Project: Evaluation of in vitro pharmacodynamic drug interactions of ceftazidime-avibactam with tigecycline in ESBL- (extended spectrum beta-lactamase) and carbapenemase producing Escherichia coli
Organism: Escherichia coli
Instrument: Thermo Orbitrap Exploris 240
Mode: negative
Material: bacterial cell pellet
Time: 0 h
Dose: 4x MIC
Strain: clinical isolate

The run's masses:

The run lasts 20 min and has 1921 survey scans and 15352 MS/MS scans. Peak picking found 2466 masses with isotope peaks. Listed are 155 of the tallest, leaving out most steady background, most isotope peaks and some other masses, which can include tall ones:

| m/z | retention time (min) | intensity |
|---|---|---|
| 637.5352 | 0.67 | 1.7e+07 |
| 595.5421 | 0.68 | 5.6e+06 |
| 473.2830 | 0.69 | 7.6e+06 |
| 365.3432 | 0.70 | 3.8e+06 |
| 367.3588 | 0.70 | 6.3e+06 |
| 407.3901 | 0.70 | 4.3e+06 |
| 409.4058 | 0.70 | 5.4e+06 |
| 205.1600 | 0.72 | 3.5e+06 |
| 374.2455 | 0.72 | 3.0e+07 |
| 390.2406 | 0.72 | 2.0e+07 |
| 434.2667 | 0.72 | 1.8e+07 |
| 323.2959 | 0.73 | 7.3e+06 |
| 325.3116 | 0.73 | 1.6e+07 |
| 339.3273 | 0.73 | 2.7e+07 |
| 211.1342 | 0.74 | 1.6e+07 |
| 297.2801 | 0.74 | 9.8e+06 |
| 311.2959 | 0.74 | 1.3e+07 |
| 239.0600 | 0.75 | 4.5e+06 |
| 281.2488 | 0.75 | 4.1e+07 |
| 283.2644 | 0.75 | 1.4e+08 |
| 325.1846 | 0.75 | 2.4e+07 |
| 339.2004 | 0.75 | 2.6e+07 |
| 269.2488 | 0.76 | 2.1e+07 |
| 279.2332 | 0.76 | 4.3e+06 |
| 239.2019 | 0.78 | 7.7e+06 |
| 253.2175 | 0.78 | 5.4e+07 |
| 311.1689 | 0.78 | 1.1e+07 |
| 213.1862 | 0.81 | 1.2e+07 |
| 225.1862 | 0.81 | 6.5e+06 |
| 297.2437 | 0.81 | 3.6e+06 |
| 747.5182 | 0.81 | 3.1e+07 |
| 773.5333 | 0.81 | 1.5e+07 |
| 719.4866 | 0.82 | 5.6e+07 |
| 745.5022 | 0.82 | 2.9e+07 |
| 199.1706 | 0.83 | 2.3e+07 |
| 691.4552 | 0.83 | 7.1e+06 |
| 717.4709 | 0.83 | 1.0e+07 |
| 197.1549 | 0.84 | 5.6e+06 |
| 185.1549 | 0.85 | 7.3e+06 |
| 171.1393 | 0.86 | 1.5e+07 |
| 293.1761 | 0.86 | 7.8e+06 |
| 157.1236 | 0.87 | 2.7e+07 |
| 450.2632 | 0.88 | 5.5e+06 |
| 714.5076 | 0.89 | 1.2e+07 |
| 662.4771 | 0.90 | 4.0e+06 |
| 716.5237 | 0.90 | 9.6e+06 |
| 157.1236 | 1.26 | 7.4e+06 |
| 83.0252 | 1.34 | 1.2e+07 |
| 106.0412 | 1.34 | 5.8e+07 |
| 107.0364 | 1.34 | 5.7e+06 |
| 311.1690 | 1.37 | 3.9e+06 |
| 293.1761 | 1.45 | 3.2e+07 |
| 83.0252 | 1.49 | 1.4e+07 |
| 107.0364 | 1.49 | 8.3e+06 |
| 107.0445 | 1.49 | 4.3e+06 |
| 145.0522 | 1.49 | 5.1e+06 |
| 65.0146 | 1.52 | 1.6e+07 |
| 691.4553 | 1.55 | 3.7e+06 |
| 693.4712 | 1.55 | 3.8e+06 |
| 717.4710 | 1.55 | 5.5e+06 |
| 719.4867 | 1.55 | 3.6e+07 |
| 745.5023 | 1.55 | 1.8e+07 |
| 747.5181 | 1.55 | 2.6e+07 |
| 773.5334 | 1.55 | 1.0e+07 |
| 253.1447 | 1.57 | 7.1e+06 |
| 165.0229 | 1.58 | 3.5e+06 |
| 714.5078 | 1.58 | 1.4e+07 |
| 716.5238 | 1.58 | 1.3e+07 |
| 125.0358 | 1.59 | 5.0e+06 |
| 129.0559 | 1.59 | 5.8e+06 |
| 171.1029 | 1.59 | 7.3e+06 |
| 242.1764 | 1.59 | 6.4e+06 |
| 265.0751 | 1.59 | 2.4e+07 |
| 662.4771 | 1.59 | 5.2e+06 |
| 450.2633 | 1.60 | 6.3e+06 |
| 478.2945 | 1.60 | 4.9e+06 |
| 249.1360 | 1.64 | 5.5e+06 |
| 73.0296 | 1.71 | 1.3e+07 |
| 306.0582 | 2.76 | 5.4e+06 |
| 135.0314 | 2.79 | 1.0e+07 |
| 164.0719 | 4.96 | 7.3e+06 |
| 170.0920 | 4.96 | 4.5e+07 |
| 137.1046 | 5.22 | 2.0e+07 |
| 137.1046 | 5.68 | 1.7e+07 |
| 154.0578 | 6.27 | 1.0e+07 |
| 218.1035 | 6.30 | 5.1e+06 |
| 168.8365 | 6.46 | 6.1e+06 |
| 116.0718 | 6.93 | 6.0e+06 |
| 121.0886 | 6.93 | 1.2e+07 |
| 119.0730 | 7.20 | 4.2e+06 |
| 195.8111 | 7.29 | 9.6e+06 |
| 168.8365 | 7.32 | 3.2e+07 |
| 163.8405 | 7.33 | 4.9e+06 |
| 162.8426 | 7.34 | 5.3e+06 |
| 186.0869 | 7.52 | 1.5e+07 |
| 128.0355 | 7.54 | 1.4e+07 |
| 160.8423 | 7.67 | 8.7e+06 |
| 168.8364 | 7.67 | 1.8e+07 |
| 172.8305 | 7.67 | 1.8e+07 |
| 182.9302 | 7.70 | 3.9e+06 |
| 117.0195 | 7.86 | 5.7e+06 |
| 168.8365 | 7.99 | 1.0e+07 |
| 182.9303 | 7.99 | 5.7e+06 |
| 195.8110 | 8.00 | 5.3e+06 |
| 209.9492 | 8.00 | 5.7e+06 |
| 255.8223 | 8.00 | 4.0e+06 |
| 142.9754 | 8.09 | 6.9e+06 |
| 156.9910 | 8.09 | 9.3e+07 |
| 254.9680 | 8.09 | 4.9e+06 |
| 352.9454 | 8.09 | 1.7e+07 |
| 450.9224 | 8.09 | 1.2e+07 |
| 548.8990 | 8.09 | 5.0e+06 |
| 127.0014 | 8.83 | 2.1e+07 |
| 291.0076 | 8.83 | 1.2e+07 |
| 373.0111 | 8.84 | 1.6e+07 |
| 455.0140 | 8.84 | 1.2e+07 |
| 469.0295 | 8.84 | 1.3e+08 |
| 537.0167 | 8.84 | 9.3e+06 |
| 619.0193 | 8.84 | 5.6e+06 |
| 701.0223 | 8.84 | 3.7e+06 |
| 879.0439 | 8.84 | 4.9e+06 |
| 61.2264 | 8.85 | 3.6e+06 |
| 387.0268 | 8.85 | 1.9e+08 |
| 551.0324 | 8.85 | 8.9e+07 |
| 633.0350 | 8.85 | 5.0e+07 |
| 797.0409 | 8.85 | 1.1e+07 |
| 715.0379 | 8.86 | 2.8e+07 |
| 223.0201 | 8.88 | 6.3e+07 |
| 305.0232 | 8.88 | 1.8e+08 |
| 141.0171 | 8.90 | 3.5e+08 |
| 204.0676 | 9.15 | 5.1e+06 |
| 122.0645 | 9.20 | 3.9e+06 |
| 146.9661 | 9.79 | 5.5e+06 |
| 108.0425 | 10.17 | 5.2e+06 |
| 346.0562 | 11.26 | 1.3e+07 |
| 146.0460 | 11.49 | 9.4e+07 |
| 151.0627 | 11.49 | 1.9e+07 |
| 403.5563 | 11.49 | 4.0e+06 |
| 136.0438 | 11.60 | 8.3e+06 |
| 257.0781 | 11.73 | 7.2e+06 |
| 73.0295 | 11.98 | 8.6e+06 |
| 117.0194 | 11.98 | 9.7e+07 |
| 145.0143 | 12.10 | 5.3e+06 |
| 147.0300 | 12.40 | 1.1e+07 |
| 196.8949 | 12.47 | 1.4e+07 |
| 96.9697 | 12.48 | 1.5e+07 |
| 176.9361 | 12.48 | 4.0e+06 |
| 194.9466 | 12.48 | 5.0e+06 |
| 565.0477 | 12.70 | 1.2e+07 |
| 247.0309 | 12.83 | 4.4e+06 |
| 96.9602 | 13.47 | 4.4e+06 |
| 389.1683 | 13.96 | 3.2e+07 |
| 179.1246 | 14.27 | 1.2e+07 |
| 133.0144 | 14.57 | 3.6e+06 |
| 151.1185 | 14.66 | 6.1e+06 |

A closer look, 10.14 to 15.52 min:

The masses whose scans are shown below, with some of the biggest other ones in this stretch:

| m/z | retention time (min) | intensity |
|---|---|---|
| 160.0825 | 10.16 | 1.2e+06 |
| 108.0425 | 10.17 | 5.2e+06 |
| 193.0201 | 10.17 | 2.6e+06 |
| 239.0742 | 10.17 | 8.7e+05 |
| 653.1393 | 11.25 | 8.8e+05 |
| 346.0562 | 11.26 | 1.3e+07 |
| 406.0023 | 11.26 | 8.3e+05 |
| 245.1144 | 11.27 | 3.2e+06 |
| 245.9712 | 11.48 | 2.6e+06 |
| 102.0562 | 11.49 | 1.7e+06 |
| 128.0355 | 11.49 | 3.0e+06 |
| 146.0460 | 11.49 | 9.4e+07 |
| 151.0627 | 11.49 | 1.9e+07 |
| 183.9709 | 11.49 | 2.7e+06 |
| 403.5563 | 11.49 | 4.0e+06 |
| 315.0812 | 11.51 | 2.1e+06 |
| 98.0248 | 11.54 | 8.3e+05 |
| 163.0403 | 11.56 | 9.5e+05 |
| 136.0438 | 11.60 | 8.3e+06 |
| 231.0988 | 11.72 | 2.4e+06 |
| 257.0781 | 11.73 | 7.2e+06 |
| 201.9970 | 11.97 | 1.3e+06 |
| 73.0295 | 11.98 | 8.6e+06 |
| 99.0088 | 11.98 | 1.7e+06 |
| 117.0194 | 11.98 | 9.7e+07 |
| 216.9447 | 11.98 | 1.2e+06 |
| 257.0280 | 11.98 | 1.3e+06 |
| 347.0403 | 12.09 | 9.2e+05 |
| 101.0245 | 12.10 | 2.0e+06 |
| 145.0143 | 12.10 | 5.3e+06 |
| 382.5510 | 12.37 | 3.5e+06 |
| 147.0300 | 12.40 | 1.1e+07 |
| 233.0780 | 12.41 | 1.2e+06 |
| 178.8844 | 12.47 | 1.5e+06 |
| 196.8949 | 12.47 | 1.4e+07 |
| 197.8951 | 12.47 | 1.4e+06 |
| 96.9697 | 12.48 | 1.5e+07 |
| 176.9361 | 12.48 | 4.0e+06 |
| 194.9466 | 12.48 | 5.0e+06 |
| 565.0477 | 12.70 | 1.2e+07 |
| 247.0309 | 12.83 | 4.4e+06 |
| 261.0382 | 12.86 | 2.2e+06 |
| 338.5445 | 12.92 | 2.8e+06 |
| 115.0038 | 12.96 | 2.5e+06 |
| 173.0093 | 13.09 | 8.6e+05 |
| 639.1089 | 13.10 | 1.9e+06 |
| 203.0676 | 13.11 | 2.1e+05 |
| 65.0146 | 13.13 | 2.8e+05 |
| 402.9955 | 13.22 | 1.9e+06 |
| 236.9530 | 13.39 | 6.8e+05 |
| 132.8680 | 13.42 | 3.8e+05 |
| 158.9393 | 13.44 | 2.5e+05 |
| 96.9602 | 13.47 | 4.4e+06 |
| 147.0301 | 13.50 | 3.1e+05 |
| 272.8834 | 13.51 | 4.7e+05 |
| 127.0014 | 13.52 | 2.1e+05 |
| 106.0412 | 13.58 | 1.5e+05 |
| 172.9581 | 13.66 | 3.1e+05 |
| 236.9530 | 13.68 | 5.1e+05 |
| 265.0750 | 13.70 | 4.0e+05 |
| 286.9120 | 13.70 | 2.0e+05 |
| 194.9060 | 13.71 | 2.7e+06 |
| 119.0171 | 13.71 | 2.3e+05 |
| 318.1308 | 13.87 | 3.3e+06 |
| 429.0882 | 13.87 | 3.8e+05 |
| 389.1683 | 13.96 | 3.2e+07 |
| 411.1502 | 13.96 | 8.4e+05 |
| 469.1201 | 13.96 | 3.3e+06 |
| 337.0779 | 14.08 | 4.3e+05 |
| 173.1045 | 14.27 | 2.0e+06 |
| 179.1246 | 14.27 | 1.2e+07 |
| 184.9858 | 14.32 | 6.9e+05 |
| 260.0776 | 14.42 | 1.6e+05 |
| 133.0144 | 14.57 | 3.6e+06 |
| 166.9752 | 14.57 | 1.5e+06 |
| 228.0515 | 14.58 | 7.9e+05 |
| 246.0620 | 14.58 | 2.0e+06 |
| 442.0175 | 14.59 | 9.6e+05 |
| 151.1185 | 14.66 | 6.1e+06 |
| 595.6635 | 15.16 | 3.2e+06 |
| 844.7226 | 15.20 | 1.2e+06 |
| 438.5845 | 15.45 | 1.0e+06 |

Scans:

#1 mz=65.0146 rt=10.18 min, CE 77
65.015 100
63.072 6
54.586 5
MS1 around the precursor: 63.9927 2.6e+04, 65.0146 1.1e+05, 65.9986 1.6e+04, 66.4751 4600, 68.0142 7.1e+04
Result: The ion is C3HN2-. This scan alone may not settle the call.

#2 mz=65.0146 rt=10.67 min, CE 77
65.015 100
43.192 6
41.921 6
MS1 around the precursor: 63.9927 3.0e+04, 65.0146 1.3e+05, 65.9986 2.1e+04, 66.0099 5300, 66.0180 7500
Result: The ion is C3HN2-. This scan alone may not settle the call.

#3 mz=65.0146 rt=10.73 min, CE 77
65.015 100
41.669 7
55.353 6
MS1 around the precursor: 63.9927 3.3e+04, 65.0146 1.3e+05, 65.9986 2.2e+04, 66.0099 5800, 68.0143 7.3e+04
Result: Ion formula probably C3HN2-. This scan alone may not settle the call.

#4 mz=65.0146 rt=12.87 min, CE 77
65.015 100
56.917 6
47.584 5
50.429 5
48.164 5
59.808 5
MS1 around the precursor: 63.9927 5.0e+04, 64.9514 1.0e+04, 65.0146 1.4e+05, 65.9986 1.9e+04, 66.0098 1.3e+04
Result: Ion formula probably C3HN2-. This scan alone may not settle the call.

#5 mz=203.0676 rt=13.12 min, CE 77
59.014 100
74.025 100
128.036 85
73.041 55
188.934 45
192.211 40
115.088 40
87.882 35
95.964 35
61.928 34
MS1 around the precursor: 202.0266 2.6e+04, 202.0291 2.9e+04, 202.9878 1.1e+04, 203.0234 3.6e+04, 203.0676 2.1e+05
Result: The ion is C7H11N2O5-. Estimated probability 0.93. Class: Carboxylic acids and derivatives.
Peak assignments:
128.036 C5H6NO3- (loss of C2H5NO2)
115.088 C5H11N2O- (loss of C2O4)
74.025 C2H4NO2-
73.041 C2H5N2O-
59.014 C2H3O2-
Structure candidates for C7H12N2O5 [M-H]-, most likely first:
glycyl-glutamate, NCC(=O)NC(CCC(=O)O)C(=O)O, p=42%
NC(CCC(=O)O)C(=O)NCC(=O)O, p=12%
2-(methylcarbamoylamino)pentanedioic acid, CNC(=O)NC(CCC(=O)O)C(=O)O, p=8%
something else, p=38%

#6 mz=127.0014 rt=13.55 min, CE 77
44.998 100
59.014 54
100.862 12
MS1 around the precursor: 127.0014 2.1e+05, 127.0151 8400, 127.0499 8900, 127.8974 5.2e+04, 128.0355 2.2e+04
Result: Probably not a sample metabolite as such: salt cluster ion, C3H4O4Na-. This scan alone may not settle the call. Estimated probability 0.95.

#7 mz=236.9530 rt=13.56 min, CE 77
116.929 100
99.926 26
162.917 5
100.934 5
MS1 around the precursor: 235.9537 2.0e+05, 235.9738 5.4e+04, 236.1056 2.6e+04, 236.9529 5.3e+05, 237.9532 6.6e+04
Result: Likely metal adduct ion. Estimated probability 0.53.

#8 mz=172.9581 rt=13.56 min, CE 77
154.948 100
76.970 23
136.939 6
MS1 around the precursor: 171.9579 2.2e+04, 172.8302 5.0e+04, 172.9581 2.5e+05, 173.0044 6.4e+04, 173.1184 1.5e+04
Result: Ion formula probably C2H5O5S2-. This scan alone may not settle the call. Estimated probability 0.87.
Peak assignments:
154.948 C2H3O4S2- (loss of H2O)
76.970 CHO2S- (loss of CH4O3S)

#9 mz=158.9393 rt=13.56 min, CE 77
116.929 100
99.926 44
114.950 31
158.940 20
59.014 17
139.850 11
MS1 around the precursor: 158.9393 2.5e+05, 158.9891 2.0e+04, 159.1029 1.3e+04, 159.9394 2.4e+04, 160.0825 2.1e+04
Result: Likely inorganic or metal-containing ion. Estimated probability 0.80.

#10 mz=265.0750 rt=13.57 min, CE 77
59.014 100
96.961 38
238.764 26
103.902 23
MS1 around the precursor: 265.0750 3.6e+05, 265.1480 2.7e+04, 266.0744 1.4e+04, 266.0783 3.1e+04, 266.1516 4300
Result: Ion formula probably C10H17O6S-. Estimated probability 0.82.
Peak assignments:
96.961 HO4S-
59.014 C2H3O2-

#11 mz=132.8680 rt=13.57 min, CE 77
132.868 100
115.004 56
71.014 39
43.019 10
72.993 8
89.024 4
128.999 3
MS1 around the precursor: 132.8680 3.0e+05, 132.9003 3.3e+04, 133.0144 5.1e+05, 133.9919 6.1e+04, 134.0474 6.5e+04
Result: Unassigned. The spectrum may be mixed.

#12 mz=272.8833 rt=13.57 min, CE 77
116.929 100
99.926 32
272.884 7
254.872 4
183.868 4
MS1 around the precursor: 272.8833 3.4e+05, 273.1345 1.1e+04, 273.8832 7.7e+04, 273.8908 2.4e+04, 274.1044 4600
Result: Likely inorganic or metal-containing ion. This scan alone may not settle the call. Estimated probability 0.78.

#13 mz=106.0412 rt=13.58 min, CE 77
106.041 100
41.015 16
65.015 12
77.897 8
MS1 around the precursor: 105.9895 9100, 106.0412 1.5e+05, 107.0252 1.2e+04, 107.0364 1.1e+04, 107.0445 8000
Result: C5H4N3-; most likely C5H5N3 as [M-H]-. No structure assigned. Estimated probability 0.89.
Peak assignments:
106.041 C5H4N3- precursor
65.015 C3HN2- (loss of C2H3N)

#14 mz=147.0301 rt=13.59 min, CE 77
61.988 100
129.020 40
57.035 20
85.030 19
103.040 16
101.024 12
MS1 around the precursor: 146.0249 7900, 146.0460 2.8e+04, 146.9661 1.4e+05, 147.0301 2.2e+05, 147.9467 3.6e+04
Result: The ion is C5H7O5-. Estimated probability 1.00. Class: Hydroxy acids and derivatives.
Peak assignments:
129.020 C5H5O4- (loss of H2O)
103.040 C4H7O3- (loss of CO2)
101.024 C4H5O3- (loss of CH2O2)
85.030 C4H5O2- (loss of CH2O3)
57.035 C3H5O- (loss of C2H2O4)

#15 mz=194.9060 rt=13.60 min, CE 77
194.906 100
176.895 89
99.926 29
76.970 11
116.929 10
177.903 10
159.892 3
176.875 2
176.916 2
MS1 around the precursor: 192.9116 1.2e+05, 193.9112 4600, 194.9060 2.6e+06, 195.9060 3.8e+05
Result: Likely inorganic or metal-containing ion. Estimated probability 0.80.

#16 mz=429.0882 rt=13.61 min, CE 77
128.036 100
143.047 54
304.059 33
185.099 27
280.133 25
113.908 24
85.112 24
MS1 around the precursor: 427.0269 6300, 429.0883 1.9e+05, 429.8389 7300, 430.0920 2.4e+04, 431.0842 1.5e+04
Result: No annotation.

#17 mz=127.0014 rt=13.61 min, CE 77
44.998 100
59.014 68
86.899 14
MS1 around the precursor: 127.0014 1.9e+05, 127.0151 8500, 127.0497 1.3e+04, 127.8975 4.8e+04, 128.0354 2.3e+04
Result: Probably not a sample metabolite as such: salt cluster ion, C3H4O4Na-. This scan alone may not settle the call. Estimated probability 0.95.

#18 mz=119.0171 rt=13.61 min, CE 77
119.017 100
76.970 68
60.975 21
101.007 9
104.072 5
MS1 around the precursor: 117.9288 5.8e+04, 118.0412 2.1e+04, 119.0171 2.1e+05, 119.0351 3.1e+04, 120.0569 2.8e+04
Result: Ion formula probably C4H7O2S-. Estimated probability 0.51. Class: Sulfonyls.
Peak assignments:
119.017 C4H7O2S- precursor
101.007 C4H5OS- (loss of H2O)
76.970 CHO2S- (loss of C3H6)
60.975 CHOS- (loss of C3H6O)

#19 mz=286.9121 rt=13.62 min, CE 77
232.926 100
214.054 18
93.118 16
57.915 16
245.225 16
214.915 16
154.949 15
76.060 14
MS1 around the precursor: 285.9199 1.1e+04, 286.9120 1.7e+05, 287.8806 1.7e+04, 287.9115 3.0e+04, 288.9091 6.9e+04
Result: Likely inorganic or metal-containing ion. This scan alone may not settle the call. Estimated probability 0.78.

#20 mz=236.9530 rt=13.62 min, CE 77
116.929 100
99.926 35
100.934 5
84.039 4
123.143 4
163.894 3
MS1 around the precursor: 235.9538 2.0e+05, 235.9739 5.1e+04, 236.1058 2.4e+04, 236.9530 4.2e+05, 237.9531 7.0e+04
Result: Likely inorganic or metal-containing ion. This scan alone may not settle the call. Estimated probability 0.78.

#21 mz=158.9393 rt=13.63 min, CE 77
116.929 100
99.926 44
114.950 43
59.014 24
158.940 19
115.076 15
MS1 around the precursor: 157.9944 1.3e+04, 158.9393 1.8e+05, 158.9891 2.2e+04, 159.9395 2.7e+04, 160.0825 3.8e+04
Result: Likely inorganic or metal-containing ion. Estimated probability 0.80.

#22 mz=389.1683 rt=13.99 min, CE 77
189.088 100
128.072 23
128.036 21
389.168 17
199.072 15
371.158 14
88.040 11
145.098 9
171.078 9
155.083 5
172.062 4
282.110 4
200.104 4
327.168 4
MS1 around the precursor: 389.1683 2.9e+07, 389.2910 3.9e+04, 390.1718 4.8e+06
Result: The ion is C15H25N4O8-. Estimated probability 0.99.
Peak assignments:
389.168 C15H25N4O8- precursor
371.158 C15H23N4O7- (loss of H2O)
282.110 C12H16N3O5-
199.072 C8H11N2O4-
189.088 C7H13N2O4-
172.062 C7H10NO4-
171.078 C7H11N2O3-
155.083 C7H11N2O2-
145.098 C6H13N2O2-
128.072 C6H10NO2-
128.036 C5H6NO3-
88.040 C3H6NO2-

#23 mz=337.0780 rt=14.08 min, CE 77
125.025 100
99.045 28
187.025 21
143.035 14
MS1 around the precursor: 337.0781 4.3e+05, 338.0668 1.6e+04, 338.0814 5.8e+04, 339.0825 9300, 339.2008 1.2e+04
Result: C12H17O11-; most likely C12H18O11 as [M-H]-. No structure assigned. Estimated probability 1.00.
Peak assignments:
187.025 C7H7O6-
143.035 C6H7O4-
125.025 C6H5O3-
99.045 C5H7O2-
Structure candidates for C12H18O11 [M-H]-, most likely first:
O=C(O)CC(CC(=O)O)(CC(=O)O)OC1OCC(O)C(O)C1O (in silico), p=15%
something else, p=85%

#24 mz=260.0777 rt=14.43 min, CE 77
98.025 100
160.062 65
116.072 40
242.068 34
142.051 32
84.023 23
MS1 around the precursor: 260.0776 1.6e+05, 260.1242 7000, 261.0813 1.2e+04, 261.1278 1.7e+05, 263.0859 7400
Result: [M-H]- of C10H15NO7; best candidate, uncertain: 2-(3-carboxypropanoylamino)hexanedioic acid, O=C(O)CCCC(NC(=O)CCC(=O)O)C(=O)O. Estimated probability 0.63. Class: Carboxylic acids and derivatives.
Peak assignments:
242.068 C10H12NO6- (loss of H2O)
160.062 C6H10NO4-
142.051 C6H8NO3-
116.072 C5H10NO2-
98.025 C4H4NO2-
Structure candidates for C10H15NO7 [M-H]-, most likely first:
2-(3-carboxypropanoylamino)hexanedioic acid, O=C(O)CCCC(NC(=O)CCC(=O)O)C(=O)O, p=63%
something else, p=37%

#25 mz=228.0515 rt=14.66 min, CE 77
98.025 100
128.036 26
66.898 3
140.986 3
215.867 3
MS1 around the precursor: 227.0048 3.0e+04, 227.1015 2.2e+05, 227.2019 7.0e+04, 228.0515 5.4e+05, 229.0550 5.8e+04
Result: C9H10NO6-; most likely C9H11NO6 as [M-H]-. No structure assigned. Estimated probability 0.81.
Peak assignments:
128.036 C5H6NO3-
98.025 C4H4NO2-
Structure candidates for C9H11NO6 [M-H]-, most likely first:
2-(2,5-dioxopyrrolidin-1-yl)pentanedioic acid, O=C(O)CCC(C(=O)O)N1C(=O)CCC1=O, p=14%
something else, p=86%

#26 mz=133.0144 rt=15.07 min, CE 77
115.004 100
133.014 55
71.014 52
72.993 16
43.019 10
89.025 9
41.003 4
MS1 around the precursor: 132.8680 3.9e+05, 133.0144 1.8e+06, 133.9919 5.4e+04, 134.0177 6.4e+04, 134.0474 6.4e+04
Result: [M-H]-, C4H6O5, O=C(O)CC(O)C(=O)O, Malic acid [level 2] Isomers are not excluded. Belongs to Organic acids and derivatives > Hydroxy acids and derivatives.
Peak assignments:
133.014 C4H5O5- precursor
115.004 C4H3O4- (loss of H2O)
89.025 C3H5O3- (loss of CO2)
72.993 C2HO3- (loss of C2H4O2)
71.014 C3H3O2- (loss of CH2O3)
43.019 C2H3O- (loss of C2H2O4)
41.003 C2HO- (loss of C2H4O4)

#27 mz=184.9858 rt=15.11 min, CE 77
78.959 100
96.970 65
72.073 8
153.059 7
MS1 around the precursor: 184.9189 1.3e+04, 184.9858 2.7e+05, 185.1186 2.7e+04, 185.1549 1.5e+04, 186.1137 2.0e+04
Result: C3H6O7P-; most likely C3H7O7P as [M-H]-. No structure assigned. Estimated probability 0.99.
Peak assignments:
96.970 H2O4P- (loss of C3H4O3)
78.959 O3P-

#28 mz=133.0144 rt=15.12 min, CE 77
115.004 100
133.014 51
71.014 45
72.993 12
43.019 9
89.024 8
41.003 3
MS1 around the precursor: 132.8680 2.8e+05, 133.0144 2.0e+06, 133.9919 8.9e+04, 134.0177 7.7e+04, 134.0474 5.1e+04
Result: Level 2: Malic acid | C4H6O5 | [M-H]- | O=C(O)CC(O)C(=O)O No standard was run, so an isomer is possible. (Organic acids and derivatives > Hydroxy acids and derivatives).
Peak assignments:
133.014 C4H5O5- precursor
115.004 C4H3O4- (loss of H2O)
89.024 C3H5O3- (loss of CO2)
72.993 C2HO3- (loss of C2H4O2)
71.014 C3H3O2- (loss of CH2O3)
43.019 C2H3O- (loss of C2H2O4)
41.003 C2HO- (loss of C2H4O4)

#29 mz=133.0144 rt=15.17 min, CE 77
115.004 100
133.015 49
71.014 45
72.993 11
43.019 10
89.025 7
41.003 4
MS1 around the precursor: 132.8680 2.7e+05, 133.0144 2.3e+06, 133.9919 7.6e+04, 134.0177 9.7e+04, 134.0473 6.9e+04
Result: Level 2: Malic acid | C4H6O5 | [M-H]- | O=C(O)CC(O)C(=O)O. (Hydroxy acids and derivatives).
Peak assignments:
133.015 C4H5O5- precursor
115.004 C4H3O4- (loss of H2O)
89.025 C3H5O3- (loss of CO2)
72.993 C2HO3- (loss of C2H4O2)
71.014 C3H3O2- (loss of CH2O3)
43.019 C2H3O- (loss of C2H2O4)
41.003 C2HO- (loss of C2H4O4)

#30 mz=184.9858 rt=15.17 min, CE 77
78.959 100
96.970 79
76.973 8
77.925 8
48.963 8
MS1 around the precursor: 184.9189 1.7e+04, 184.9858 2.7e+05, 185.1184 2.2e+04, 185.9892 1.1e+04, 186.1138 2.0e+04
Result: C3H6O7P-; most likely C3H7O7P as [M-H]-. No structure assigned. Estimated probability 0.97.
Peak assignments:
96.970 H2O4P- (loss of C3H4O3)
78.959 O3P-
Structure candidates for C3H7O7P [M-H]-, most likely first:
3-phosphoglyceric acid, O=C(O)C(O)COP(=O)(O)O, p=11%
2-phosphoglyceric acid, O=C(O)C(CO)OP(=O)(O)O, p=11%
something else, p=78%

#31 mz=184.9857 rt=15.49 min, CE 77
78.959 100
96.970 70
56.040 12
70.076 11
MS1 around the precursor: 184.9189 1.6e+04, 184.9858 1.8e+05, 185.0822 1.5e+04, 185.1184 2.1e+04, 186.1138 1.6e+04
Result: C3H6O7P-; most likely C3H7O7P as [M-H]-. No structure assigned. Estimated probability 0.97.
Peak assignments:
96.970 H2O4P- (loss of C3H4O3)
78.959 O3P-
Structure candidates for C3H7O7P [M-H]-, most likely first:
3-phosphoglyceric acid, O=C(O)C(O)COP(=O)(O)O, p=7%
2-phosphoglyceric acid, O=C(O)C(CO)OP(=O)(O)O, p=7%
something else, p=86%

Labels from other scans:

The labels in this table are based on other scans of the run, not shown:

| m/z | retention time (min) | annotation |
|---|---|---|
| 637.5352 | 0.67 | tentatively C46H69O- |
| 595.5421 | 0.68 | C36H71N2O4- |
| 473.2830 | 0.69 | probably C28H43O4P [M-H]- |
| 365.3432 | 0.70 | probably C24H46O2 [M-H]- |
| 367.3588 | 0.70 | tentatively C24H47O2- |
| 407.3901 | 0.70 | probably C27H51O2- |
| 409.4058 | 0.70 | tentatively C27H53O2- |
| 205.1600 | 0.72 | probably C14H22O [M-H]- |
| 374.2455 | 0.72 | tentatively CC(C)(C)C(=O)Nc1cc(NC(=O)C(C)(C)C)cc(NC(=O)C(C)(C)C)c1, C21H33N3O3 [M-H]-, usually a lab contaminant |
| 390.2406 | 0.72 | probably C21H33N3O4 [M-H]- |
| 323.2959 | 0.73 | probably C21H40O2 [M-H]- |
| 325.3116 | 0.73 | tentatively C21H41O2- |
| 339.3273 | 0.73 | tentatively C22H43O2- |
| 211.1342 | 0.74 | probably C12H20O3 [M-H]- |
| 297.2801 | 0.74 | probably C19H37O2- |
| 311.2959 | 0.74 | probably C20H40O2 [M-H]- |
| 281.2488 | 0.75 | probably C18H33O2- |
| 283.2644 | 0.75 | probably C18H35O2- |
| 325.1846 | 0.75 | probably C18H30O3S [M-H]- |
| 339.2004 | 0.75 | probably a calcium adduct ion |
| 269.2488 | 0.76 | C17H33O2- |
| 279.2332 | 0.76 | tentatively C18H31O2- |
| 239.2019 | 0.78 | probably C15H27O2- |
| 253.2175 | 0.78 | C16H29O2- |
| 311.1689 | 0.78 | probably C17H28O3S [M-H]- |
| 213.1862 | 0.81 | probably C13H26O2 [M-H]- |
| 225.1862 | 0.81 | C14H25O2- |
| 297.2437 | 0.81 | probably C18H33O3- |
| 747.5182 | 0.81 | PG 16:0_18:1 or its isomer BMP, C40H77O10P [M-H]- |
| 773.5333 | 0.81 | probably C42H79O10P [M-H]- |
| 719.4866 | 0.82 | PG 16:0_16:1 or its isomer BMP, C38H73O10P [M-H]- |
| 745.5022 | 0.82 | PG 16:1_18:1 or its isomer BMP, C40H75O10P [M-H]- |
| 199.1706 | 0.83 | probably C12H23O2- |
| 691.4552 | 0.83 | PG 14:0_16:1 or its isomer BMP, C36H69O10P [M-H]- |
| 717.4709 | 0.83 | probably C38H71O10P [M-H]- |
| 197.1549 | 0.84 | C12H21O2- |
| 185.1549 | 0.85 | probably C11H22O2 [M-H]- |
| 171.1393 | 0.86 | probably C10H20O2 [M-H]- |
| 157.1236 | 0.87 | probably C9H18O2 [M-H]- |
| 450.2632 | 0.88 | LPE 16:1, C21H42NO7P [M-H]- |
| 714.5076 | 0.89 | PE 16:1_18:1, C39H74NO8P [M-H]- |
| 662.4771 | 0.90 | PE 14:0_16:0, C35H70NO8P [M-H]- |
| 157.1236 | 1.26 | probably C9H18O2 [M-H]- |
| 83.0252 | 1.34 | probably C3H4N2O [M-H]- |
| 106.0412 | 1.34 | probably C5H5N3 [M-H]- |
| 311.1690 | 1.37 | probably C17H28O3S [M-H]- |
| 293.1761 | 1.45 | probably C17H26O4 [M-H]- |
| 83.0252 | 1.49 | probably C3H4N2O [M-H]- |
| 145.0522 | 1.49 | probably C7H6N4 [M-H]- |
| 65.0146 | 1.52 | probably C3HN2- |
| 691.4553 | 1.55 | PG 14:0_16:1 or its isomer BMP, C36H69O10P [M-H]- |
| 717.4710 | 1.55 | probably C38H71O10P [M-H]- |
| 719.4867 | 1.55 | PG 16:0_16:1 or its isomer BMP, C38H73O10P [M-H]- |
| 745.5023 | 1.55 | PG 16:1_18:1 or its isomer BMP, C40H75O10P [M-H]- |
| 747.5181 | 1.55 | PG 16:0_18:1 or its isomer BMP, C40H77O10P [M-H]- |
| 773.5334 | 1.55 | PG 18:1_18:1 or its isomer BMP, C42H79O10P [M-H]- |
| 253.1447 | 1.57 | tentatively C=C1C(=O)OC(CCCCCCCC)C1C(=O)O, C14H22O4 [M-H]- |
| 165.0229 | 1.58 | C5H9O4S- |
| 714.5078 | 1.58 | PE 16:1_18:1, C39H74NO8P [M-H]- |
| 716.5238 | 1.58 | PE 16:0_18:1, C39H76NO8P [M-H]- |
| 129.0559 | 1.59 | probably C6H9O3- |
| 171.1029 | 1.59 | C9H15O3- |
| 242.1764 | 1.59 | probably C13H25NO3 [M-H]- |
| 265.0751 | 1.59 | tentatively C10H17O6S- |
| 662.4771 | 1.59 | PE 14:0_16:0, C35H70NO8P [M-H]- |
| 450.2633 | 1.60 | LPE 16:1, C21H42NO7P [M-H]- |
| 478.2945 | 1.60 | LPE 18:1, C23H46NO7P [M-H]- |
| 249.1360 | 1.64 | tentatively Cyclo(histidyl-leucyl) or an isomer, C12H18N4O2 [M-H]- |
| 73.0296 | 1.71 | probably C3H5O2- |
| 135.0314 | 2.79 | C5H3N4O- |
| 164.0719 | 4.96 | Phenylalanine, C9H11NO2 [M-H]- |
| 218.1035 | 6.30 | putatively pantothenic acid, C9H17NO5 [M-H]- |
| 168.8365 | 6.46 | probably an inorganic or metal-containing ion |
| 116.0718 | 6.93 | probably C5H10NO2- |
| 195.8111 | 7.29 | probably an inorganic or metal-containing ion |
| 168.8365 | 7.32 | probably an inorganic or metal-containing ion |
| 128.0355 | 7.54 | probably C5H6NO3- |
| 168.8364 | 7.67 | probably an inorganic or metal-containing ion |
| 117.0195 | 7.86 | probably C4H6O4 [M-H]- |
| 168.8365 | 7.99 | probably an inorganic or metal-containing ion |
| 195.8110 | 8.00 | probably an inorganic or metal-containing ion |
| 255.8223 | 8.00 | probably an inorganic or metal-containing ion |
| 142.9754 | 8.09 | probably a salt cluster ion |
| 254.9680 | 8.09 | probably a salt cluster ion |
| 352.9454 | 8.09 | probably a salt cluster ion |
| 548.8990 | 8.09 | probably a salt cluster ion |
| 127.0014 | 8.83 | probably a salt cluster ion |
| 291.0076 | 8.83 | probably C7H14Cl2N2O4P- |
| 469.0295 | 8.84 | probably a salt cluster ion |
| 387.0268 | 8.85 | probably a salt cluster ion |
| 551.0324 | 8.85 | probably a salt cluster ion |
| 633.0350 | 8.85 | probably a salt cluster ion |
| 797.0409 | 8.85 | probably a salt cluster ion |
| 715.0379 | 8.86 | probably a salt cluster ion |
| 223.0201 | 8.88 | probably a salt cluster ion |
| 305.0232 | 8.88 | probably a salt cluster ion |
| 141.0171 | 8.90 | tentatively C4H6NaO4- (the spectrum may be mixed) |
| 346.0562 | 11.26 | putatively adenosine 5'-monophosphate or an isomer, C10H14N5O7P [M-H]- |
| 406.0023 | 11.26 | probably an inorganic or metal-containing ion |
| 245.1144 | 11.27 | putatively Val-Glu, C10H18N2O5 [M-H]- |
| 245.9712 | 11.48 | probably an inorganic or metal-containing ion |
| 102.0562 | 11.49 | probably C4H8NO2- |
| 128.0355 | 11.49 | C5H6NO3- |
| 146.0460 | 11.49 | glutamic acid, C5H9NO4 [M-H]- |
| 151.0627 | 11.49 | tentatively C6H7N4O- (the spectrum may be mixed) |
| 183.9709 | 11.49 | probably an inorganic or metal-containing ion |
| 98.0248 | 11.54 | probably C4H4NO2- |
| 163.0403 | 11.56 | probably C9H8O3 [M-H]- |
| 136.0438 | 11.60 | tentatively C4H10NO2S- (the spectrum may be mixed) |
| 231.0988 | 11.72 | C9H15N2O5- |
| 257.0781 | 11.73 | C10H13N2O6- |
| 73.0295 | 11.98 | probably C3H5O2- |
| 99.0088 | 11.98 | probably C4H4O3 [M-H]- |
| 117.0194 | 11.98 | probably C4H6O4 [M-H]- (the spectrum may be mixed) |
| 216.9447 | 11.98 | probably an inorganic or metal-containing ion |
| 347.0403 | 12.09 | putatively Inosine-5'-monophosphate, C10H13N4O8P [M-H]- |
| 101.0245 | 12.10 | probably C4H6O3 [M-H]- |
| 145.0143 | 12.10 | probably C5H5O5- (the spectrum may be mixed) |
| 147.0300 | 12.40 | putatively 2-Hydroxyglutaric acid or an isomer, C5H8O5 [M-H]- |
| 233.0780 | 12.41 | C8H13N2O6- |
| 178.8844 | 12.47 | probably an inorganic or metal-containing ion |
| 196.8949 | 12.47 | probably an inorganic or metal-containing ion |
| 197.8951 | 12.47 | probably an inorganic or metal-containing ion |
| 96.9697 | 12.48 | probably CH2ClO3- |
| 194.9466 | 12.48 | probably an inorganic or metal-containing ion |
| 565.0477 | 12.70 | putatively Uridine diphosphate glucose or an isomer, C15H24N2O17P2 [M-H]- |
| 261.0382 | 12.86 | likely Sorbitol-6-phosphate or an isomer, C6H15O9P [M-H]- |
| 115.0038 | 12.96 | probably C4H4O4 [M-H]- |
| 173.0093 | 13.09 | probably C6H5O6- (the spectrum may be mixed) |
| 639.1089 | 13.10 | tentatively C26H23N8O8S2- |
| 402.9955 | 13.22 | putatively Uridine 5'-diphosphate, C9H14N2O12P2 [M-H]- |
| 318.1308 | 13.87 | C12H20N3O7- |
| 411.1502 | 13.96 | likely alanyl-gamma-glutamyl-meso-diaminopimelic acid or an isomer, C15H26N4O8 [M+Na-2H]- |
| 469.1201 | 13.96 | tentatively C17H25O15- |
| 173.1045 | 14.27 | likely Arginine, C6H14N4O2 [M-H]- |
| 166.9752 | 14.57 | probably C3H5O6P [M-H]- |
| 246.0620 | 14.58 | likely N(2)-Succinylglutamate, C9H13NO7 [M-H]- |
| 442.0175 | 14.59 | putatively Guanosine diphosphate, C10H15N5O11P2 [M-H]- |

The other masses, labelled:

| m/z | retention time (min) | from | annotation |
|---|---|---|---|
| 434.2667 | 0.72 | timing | probably [M+CH3COO]- of the molecule that gives 374.2455 (C21H33N3O3), usually a lab contaminant |
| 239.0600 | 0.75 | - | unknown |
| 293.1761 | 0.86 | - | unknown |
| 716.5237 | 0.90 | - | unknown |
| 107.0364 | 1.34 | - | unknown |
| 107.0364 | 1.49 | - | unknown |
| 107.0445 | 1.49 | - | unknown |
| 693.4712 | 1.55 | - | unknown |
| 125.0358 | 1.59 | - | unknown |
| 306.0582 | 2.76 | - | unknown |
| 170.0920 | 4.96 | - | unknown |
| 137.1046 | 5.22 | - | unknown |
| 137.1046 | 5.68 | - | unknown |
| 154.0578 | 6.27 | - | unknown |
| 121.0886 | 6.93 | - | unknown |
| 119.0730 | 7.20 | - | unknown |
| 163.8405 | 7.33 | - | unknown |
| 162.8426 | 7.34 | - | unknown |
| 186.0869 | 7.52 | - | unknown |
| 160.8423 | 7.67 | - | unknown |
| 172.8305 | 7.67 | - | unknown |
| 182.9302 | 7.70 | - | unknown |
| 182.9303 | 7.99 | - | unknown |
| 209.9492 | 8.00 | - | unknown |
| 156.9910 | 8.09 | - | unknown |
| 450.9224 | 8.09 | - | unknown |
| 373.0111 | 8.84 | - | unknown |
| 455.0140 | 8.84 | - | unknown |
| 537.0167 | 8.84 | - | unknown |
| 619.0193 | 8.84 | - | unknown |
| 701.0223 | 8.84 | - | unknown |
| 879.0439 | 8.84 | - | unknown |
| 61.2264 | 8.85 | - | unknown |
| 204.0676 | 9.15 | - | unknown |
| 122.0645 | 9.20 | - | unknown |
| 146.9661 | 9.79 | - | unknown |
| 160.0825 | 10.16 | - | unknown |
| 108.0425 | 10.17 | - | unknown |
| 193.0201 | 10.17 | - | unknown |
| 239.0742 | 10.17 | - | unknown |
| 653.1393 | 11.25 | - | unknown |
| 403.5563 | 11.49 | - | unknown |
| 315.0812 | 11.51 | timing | probably [2M+Na-2H]- of the molecule that gives 146.0460 (glutamic acid) |
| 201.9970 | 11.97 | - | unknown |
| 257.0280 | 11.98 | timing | probably [2M+Na-2H]- of the molecule that gives 117.0194 (C4H6O4) |
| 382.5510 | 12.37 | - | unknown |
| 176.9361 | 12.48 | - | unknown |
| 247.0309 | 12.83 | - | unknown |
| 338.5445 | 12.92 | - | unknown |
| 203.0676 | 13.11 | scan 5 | C7H11N2O5- |
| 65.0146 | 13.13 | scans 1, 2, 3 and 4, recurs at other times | probably C3HN2- (perhaps background, or a peak's tail) |
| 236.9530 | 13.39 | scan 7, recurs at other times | probably a metal adduct ion (perhaps background, or a peak's tail) |
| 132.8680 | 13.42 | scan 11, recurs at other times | unknown (perhaps background, or a peak's tail) |
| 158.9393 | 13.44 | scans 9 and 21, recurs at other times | probably an inorganic or metal-containing ion (perhaps background, or a peak's tail) |
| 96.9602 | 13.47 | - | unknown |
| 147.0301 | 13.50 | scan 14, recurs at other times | C5H7O5- (perhaps background, or a peak's tail) |
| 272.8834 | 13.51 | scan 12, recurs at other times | probably an inorganic or metal-containing ion (perhaps background, or a peak's tail) |
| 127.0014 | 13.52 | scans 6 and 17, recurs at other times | probably a salt cluster ion (perhaps background, or a peak's tail) |
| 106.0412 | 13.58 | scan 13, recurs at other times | probably C5H5N3 [M-H]- (perhaps background, or a peak's tail) |
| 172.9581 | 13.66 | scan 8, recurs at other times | tentatively C2H5O5S2- (perhaps background, or a peak's tail) |
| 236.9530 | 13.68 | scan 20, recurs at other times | probably an inorganic or metal-containing ion (perhaps background, or a peak's tail) |
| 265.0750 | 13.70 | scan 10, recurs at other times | tentatively C10H17O6S- (perhaps background, or a peak's tail) |
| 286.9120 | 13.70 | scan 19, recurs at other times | probably an inorganic or metal-containing ion (perhaps background, or a peak's tail) |
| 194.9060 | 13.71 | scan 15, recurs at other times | probably an inorganic or metal-containing ion (perhaps background, or a peak's tail) |
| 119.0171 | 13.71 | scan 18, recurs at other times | tentatively C4H7O2S- (perhaps background, or a peak's tail) |
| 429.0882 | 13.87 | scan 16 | unknown |
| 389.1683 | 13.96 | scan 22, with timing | probably [M-H]- of the molecule that gives 411.1502 (C15H26N4O8) |
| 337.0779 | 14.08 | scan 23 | probably C12H18O11 [M-H]- |
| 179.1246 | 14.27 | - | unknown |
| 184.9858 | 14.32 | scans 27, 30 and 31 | probably C3H7O7P [M-H]- |
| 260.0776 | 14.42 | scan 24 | tentatively 2-(3-carboxypropanoylamino)hexanedioic acid, C10H15NO7 [M-H]- |
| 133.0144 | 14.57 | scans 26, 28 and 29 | putatively Malic acid, C4H6O5 [M-H]- |
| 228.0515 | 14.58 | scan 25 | probably C9H11NO6 [M-H]- |
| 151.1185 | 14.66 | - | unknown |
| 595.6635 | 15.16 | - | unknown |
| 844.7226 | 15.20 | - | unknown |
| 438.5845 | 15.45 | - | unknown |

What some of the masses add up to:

- At 0.72 min, 2 masses probably come from one molecule, tentatively CC(C)(C)C(=O)Nc1cc(NC(=O)C(C)(C)C)cc(NC(=O)C(C)(C)C)c1 (C21H33N3O3), usually a lab contaminant: 374.2455 [M-H]- and 434.2667 [M+CH3COO]-.
- At 11.49 min, 2 masses probably come from one molecule, glutamic acid (C5H9NO4): 146.0460 [M-H]- and 315.0812 [2M+Na-2H]-.
- At 11.98 min, 2 masses probably come from one molecule, C4H6O4: 117.0194 [M-H]- and 257.0280 [2M+Na-2H]-.
- At 13.96 min, 2 masses probably come from one molecule, likely alanyl-gamma-glutamyl-meso-diaminopimelic acid or an isomer (C15H26N4O8): 411.1502 [M+Na-2H]- and 389.1683 [M-H]-.